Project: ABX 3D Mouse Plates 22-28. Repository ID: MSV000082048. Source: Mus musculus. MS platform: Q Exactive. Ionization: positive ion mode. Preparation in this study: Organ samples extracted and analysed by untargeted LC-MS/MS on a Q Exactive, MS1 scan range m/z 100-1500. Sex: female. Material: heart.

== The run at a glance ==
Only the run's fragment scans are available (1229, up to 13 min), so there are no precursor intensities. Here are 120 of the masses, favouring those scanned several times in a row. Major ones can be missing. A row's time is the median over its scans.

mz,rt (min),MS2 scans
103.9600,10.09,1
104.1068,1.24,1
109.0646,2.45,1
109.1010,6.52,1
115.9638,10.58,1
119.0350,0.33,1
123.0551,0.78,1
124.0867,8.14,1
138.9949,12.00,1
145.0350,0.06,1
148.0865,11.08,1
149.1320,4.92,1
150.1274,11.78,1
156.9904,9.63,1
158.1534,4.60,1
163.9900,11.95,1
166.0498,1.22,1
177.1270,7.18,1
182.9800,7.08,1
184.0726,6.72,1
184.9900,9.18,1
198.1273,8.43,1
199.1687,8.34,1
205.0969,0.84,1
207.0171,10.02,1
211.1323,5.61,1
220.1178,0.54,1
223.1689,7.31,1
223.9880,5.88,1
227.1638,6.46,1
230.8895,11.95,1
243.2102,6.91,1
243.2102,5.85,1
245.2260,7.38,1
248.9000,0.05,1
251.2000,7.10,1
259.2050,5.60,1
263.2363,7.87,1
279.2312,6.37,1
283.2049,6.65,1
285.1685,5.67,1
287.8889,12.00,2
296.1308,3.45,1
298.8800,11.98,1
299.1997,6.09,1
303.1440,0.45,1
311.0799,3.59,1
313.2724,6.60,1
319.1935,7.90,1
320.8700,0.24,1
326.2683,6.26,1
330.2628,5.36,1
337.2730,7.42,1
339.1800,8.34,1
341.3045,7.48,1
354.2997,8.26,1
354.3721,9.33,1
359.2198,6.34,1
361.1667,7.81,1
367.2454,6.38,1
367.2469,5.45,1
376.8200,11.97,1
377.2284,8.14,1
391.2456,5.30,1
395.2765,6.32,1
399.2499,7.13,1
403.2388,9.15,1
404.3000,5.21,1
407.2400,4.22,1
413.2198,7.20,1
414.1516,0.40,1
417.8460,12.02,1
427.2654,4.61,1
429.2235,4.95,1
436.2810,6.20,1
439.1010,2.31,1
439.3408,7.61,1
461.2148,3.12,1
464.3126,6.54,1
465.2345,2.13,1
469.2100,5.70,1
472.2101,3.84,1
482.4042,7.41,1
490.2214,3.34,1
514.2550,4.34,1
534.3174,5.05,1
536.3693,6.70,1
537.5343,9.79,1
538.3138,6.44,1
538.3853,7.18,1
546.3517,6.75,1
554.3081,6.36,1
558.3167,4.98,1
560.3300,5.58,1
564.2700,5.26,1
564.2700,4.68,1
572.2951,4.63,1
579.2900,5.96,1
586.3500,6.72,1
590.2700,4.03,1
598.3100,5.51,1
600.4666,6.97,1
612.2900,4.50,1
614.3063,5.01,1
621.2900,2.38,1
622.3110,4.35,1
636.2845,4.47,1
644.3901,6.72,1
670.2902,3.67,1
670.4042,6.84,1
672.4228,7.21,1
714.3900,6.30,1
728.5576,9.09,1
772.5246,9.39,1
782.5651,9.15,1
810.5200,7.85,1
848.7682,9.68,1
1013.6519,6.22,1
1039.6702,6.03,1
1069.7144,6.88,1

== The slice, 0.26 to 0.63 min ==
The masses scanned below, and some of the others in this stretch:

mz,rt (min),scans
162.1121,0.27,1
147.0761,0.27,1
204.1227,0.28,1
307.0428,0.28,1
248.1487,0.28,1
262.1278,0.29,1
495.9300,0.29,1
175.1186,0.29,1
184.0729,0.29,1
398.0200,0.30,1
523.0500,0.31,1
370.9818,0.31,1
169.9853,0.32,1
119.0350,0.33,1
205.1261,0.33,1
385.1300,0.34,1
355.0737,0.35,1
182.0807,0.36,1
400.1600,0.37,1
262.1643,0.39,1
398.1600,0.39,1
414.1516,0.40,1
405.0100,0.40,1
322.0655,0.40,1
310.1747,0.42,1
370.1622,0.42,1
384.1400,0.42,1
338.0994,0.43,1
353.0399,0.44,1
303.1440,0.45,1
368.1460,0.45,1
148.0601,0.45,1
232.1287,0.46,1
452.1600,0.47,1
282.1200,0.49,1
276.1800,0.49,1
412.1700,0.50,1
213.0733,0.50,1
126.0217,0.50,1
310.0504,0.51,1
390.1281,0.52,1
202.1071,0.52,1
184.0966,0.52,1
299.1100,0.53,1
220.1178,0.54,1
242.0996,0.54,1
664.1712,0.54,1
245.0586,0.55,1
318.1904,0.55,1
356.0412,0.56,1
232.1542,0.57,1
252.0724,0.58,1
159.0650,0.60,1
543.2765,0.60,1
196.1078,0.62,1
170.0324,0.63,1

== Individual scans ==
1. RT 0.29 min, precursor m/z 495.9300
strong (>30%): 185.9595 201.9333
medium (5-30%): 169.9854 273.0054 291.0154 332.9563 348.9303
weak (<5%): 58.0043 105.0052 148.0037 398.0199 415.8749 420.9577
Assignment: Likely inorganic or metal-containing ion. (p = 0.80)

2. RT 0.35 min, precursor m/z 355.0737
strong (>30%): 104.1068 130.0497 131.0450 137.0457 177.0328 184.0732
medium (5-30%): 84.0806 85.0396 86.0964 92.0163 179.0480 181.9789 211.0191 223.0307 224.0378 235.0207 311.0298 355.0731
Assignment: Fragments with one fitting formula: 137.0457 C5H5N4O+, 130.0497 C5H8NO3+, 104.1068 C5H14NO+, 86.0964 C5H12N+, 85.0396 C3H5N2O+, 84.0806 C5H10N+. Possible markers: 104.1068 (choline).

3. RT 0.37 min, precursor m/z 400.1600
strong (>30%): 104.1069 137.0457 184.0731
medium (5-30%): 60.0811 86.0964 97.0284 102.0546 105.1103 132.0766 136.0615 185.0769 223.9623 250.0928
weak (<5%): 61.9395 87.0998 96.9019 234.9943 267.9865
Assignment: Fragments with one fitting formula: 137.0457 C5H5N4O+, 136.0615 C5H6N5+, 104.1069 C5H14NO+, 102.0546 C4H8NO2+, 97.0284 C5H5O2+, 86.0964 C5H12N+, 60.0811 C3H10N+. Possible markers: 136.0615 (protonated adenine), 104.1069 (choline).

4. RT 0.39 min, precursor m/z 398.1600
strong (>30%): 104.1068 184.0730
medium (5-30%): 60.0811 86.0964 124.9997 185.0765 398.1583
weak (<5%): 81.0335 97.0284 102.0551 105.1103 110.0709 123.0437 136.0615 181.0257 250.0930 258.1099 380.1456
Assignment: Fragments with one fitting formula: 104.1068 C5H14NO+, 86.0964 C5H12N+, 60.0811 C3H10N+. Possible markers: 104.1068 (choline).

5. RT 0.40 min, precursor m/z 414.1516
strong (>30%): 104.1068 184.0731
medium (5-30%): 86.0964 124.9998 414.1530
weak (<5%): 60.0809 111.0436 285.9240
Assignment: Ion formula probably C15H29NO10P+. (p = 0.76).
Assigned peaks: 86.0964 = C5H12N+; 104.1068 = C5H14NO+; 124.9998 = C2H6O4P+; 184.0731 = C5H15NO4P+; 414.1530 = C15H29NO10P+ (precursor)

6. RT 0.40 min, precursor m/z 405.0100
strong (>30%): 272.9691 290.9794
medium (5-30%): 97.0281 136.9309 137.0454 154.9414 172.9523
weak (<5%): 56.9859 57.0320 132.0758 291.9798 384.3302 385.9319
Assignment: Likely inorganic or metal-containing ion. (p = 0.80)

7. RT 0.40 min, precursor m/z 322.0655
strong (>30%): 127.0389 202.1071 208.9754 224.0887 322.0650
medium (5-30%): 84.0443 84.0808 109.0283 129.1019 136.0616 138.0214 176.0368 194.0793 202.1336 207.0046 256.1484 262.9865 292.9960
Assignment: Ion formula probably C9H18NNaO8P+. (p = 0.62).
Assigned peaks: 84.0443 = C4H6NO+; 84.0808 = C5H10N+; 109.0283 = C6H5O2+; 127.0389 = C6H7O3+; 194.0793 = C8H13NNaO3+ (loss of CH5O5P); 207.0046 = C6H8O6P+; 224.0887 = C9H15NNaO4+ (loss of H3PO4); 322.0650 = C9H18NNaO8P+ (precursor)
Chance of each structure for C9H18NO8P [M+Na]+: Phosphopantothenic acid, CC(C)(COP(=O)(O)O)C(O)C(=O)NCCC(=O)O (48%); none of these (52%)

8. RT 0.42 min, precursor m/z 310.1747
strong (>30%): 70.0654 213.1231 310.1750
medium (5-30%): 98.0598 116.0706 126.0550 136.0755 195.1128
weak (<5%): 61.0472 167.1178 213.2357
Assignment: [M+H]+ of C15H23N3O4; probably Pro-Pro-Pro, O=C(O)C1CCCN1C(=O)C1CCCN1C(=O)C1CCCN1 or a near isomer. (p = 0.79).
Assigned peaks: 70.0654 = C4H8N+; 98.0598 = C5H8NO+; 116.0706 = C5H10NO2+ (loss of C10H14N2O2); 126.0550 = C6H8NO2+ (loss of C9H16N2O2); 136.0755 = C8H10NO+ (loss of C7H14N2O3); 195.1128 = C10H15N2O2+ (loss of C5H9NO2); 213.1231 = C10H17N2O3+ (loss of C5H7NO); 310.1750 = C15H24N3O4+ (precursor)

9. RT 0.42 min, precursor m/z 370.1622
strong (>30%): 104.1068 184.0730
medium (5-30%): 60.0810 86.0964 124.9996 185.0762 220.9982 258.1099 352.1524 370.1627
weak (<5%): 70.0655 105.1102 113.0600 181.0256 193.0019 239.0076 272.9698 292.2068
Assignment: A weak lead: LPC 6:1;O, C14H28NO8P, [M+H]+. (p = 0.86).
Assigned peaks: 60.0810 = C3H10N+; 86.0964 = C5H12N+; 104.1068 = C5H14NO+; 124.9996 = C2H6O4P+; 184.0730 = C5H15NO4P+ (loss of C9H14O4); 258.1099 = C8H21NO6P+ (loss of C6H8O2); 352.1524 = C14H27NO7P+ (loss of H2O); 370.1627 = C14H29NO8P+ (precursor)

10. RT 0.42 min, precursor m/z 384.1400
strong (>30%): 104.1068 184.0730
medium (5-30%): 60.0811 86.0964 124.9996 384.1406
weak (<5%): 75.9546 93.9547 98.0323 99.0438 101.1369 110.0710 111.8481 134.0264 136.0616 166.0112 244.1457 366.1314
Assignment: A weak lead: LPC 6:2;O2, C14H26NO9P, [M+H]+. (p = 0.69).
Assigned peaks: 60.0811 = C3H10N+; 86.0964 = C5H12N+; 104.1068 = C5H14NO+; 124.9996 = C2H6O4P+; 184.0730 = C5H15NO4P+; 384.1406 = C14H27NO9P+ (precursor)

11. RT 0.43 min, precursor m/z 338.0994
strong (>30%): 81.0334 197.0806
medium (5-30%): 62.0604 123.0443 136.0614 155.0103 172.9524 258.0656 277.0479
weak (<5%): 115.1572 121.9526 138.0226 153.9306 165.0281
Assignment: Ion C12H21NO8P+, likely [M+H]+ of C12H20NO8P; structure open. (p = 0.73).
Assigned peaks: 62.0604 = C2H8NO+; 81.0334 = C5H5O+; 123.0443 = C7H7O2+; 155.0103 = C3H8O5P+ (loss of C9H13NO3); 197.0806 = C10H13O4+ (loss of C2H8NO4P); 277.0479 = C10H14O7P+ (loss of C2H7NO)
Chance of each structure for C12H20NO8P [M+H]+: NCCOP(=O)(O)OCC(O)COC(=O)CCc1ccco1 (in silico) (10%); NCCOP(=O)(O)OCC(CO)OC(=O)CCc1ccco1 (in silico) (6%); none of these (84%)

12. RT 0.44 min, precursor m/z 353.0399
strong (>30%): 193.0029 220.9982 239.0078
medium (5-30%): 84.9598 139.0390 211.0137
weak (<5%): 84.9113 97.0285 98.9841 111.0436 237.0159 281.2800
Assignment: Losses from the precursor: C5H8O4 to 220.9982. Fragments with one fitting formula: 139.0390 C7H7O3+.

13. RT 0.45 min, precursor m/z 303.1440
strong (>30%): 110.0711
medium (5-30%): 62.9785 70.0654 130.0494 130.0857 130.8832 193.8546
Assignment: Ion C15H19N4O3+, likely [M+H]+ of C15H18N4O3; structure open. This scan alone may not settle the call. (p = 0.88).
Assigned peaks: 70.0654 = C4H8N+; 110.0711 = C5H8N3+ (loss of C10H11NO3); 130.0494 = C5H8NO3+ (loss of C10H11N3); 130.0857 = C6H12NO2+ (loss of C9H7N3O)
Chance of each structure for C15H18N4O3 [M+H]+: Histidinyl-Phenylalanine, NC(Cc1cnc[nH]1)C(=O)NC(Cc1ccccc1)C(=O)O (15%); Phe-his, NC(Cc1ccccc1)C(=O)NC(Cc1cnc[nH]1)C(=O)O (3%); none of these (82%)

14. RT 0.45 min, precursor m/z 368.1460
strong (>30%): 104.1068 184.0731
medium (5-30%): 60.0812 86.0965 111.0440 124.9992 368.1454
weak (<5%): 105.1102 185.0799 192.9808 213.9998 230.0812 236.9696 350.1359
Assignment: Ion formula probably C14H27NO8P+. Another ion of the same compound would help confirm this. (p = 0.63).
Assigned peaks: 60.0812 = C3H10N+; 86.0965 = C5H12N+; 104.1068 = C5H14NO+; 111.0440 = C6H7O2+; 124.9992 = C2H6O4P+; 184.0731 = C5H15NO4P+ (loss of C9H12O4); 185.0799 = C9H13O4+ (loss of C5H14NO4P); 368.1454 = C14H27NO8P+ (precursor)

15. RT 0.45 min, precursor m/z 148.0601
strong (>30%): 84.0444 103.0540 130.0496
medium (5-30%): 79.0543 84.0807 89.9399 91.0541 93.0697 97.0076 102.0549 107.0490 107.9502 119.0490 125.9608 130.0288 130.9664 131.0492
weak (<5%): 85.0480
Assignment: [M+H]+ of C5H9NO4, probably glutamic acid, NC(CCC(=O)O)C(=O)O. Some main peaks are unassigned, so the spectrum may be mixed.

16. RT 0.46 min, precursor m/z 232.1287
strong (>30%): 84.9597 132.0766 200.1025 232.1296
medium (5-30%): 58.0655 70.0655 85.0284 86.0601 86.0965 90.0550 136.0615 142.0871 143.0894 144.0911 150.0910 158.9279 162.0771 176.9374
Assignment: Ion C9H18N3O4+, likely [M+H]+ of C9H17N3O4; structure open. (p = 0.78).
Assigned peaks: 58.0655 = C3H8N+ (loss of C6H10N2O4); 70.0655 = C4H8N+ (loss of C5H10N2O4); 85.0284 = C4H5O2+ (loss of C5H13N3O2); 86.0601 = C4H8NO+ (loss of C5H10N2O3); 86.0965 = C5H12N+ (loss of C4H6N2O4); 90.0550 = C3H8NO2+ (loss of C6H10N2O2); 132.0766 = C4H10N3O2+ (loss of C5H8O2); 200.1025 = C8H14N3O3+ (loss of CH4O); 232.1296 = C9H18N3O4+ (precursor)

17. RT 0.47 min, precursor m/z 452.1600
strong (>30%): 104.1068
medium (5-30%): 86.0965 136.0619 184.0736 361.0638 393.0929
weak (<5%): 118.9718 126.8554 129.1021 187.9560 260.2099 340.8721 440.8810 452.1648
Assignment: Fragments with one fitting formula: 136.0619 C5H6N5+, 104.1068 C5H14NO+, 86.0965 C5H12N+. Possible markers: 104.1068 (choline).

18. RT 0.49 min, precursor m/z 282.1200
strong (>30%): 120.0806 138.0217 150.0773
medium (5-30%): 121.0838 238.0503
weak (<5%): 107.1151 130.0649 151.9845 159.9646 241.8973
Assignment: [M+H]+ of C11H15N5O4; best candidate, uncertain: 1-Methyladenosine, Cn1cnc2c(ncn2C2OC(CO)C(O)C2O)c1=N. (p = 0.54).
Assigned peaks: 120.0806 = C8H10N+ (loss of C3H6N4O4); 150.0773 = C6H8N5+ (loss of C5H8O4)
Chance of each structure for C11H15N5O4 [M+H]+: 1-Methyladenosine, Cn1cnc2c(ncn2C2OC(CO)C(O)C2O)c1=N (54%); N6-Methyladenosine, CNc1ncnc2c1ncn2C1OC(CO)C(O)C1O (9%); none of these (37%)

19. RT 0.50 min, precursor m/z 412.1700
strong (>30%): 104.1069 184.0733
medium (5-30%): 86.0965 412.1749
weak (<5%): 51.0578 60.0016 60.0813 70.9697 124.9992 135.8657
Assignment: A weak lead: LPC 8:2;O2, C16H30NO9P, [M+H]+. (p = 0.62).
Assigned peaks: 60.0813 = C3H10N+; 86.0965 = C5H12N+; 104.1069 = C5H14NO+; 124.9992 = C2H6O4P+; 184.0733 = C5H15NO4P+; 412.1749 = C16H31NO9P+ (precursor)

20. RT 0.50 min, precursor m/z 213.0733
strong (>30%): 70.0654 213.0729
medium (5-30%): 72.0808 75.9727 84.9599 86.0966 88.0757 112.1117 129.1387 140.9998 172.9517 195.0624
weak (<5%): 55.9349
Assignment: Losses from the precursor: H2O to 195.0624. Fragments with one fitting formula: 70.0654 C4H8N+. Possible markers: 70.0654 (proline immonium).

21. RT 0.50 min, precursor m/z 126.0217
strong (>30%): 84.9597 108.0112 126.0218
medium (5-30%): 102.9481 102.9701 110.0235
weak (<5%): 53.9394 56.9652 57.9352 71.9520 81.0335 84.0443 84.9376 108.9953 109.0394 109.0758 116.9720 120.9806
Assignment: Taurine, NCCS(=O)(=O)O; C2H7NO3S, [M+H]+. No standard was run.

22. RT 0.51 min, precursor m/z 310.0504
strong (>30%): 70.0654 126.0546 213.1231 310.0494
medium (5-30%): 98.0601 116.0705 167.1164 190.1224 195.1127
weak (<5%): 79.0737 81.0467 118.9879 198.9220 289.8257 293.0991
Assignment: Fragments with one fitting formula: 126.0546 C6H8NO2+, 98.0601 C5H8NO+, 70.0654 C4H8N+. Possible markers: 70.0654 (proline immonium).

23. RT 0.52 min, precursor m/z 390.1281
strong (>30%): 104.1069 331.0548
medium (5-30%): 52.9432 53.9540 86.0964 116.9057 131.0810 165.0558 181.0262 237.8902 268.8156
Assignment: Losses from the precursor: C3H9N to 331.0548. Fragments with one fitting formula: 131.0810 C5H11N2O2+, 104.1069 C5H14NO+, 86.0964 C5H12N+. Possible markers: 104.1069 (choline), 86.0964 (leucine or isoleucine immonium). Formula candidates: C18H20N3O7+, score 0.26.

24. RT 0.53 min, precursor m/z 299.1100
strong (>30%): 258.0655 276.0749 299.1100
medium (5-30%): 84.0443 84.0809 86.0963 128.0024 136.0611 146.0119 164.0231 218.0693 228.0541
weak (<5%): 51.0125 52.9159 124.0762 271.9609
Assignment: Fragments with one fitting formula: 86.0963 C5H12N+, 84.0809 C5H10N+, 84.0443 C4H6NO+.

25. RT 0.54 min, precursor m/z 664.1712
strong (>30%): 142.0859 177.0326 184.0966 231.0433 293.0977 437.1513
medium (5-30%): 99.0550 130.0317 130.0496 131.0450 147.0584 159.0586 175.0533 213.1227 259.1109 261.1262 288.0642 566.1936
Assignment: Losses from the precursor: H3PO4 to 566.1936. Fragments with one fitting formula: 142.0859 C7H12NO2+, 130.0496 C5H8NO3+, 99.0550 C4H7N2O+.

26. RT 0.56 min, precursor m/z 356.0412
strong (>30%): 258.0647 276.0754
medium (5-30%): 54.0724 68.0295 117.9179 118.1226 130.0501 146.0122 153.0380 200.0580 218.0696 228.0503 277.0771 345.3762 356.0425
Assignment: Losses from the precursor: HPO3 to 276.0754, H3PO4 to 258.0647. Fragments with one fitting formula: 130.0501 C5H8NO3+, 118.1226 C6H16NO+.

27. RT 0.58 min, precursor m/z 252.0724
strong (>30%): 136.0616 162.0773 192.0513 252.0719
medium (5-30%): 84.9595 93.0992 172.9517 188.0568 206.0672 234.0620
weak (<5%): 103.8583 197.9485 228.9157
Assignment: [M+H]+ of C9H9N5O4; best candidate, uncertain: 2-(9H-purin-6-ylamino)butanedioic acid, O=C(O)CC(Nc1ncnc2[nH]cnc12)C(=O)O. (p = 0.69).
Assigned peaks: 136.0616 = C5H6N5+ (loss of C4H4O4); 162.0773 = C7H8N5+ (loss of C2H2O4); 188.0568 = C8H6N5O+ (loss of CH2O2 + H2O); 192.0513 = C7H6N5O2+ (loss of C2H4O2); 206.0672 = C8H8N5O2+ (loss of CH2O2); 234.0620 = C9H8N5O3+ (loss of H2O); 252.0719 = C9H10N5O4+ (precursor)
Chance of each structure for C9H9N5O4 [M+H]+: 2-(9H-purin-6-ylamino)butanedioic acid, O=C(O)CC(Nc1ncnc2[nH]cnc12)C(=O)O (69%); none of these (31%)

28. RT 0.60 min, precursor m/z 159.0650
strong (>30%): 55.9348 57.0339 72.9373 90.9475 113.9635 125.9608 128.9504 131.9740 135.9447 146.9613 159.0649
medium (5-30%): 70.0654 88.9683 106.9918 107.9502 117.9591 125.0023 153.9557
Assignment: Fragments with one fitting formula: 57.0339 C3H5O+.

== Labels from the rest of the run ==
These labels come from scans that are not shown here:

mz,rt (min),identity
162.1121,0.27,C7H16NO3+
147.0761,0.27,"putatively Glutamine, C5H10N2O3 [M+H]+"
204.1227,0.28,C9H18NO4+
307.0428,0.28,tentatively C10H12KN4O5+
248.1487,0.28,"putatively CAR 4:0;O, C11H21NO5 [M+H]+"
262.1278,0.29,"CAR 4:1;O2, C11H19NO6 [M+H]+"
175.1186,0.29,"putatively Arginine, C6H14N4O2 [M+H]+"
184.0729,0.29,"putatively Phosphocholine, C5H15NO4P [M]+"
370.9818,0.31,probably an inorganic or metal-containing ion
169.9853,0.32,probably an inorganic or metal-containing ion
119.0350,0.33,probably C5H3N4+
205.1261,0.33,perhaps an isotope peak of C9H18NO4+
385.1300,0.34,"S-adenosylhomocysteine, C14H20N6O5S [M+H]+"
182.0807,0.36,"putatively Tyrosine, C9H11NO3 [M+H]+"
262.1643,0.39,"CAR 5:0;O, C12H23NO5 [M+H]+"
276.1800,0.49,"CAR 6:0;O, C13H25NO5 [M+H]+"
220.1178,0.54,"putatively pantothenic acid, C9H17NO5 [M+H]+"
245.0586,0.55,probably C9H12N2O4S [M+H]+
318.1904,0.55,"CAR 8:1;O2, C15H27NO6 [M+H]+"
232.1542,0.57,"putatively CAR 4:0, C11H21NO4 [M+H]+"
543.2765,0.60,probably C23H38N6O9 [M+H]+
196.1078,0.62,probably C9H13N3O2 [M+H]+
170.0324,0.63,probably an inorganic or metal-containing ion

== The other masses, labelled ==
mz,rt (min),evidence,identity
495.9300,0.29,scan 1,probably an inorganic or metal-containing ion
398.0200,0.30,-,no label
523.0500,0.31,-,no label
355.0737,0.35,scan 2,no label
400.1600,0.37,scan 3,no label
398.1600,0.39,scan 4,no label
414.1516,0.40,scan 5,tentatively C15H29NO10P+
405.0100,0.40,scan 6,probably an inorganic or metal-containing ion
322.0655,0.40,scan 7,tentatively C9H18NNaO8P+
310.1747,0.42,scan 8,"likely Pro-Pro-Pro or an isomer, C15H23N3O4 [M+H]+"
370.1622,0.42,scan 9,"tentatively LPC 6:1;O, C14H28NO8P [M+H]+"
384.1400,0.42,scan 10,"tentatively LPC 6:2;O2, C14H26NO9P [M+H]+"
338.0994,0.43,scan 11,probably C12H20NO8P [M+H]+
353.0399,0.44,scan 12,no label
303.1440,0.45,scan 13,probably C15H18N4O3 [M+H]+
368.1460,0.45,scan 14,tentatively C14H27NO8P+
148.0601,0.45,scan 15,"likely glutamic acid, C5H9NO4 [M+H]+ (the spectrum may be mixed)"
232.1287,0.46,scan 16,probably C9H17N3O4 [M+H]+
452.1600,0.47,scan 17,no label
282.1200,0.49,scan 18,"tentatively 1-Methyladenosine, C11H15N5O4 [M+H]+"
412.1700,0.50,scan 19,"tentatively LPC 8:2;O2, C16H30NO9P [M+H]+"
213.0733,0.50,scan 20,no label
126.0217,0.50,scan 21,"likely Taurine, C2H7NO3S [M+H]+"
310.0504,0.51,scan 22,no label
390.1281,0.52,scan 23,no label
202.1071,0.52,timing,probably [M+H-H2O]+ of the molecule that gives 220.1178 (putatively pantothenic acid)
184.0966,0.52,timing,probably [M+H-2H2O]+ of the molecule that gives 220.1178 (putatively pantothenic acid)
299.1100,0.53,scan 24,no label
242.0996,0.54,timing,probably [M+Na]+ of the molecule that gives 220.1178 (putatively pantothenic acid)
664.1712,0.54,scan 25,no label
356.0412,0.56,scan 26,no label
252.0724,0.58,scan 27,"tentatively 2-(9H-purin-6-ylamino)butanedioic acid, C9H9N5O4 [M+H]+"
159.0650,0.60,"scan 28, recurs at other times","no label (perhaps background, or a peak's tail)"

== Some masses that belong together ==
- At 0.54 min, 4 masses probably come from one molecule, putatively pantothenic acid (C9H17NO5): 220.1178 [M+H]+, 242.0996 [M+Na]+, 202.1071 [M+H-H2O]+ and 184.0966 [M+H-2H2O]+.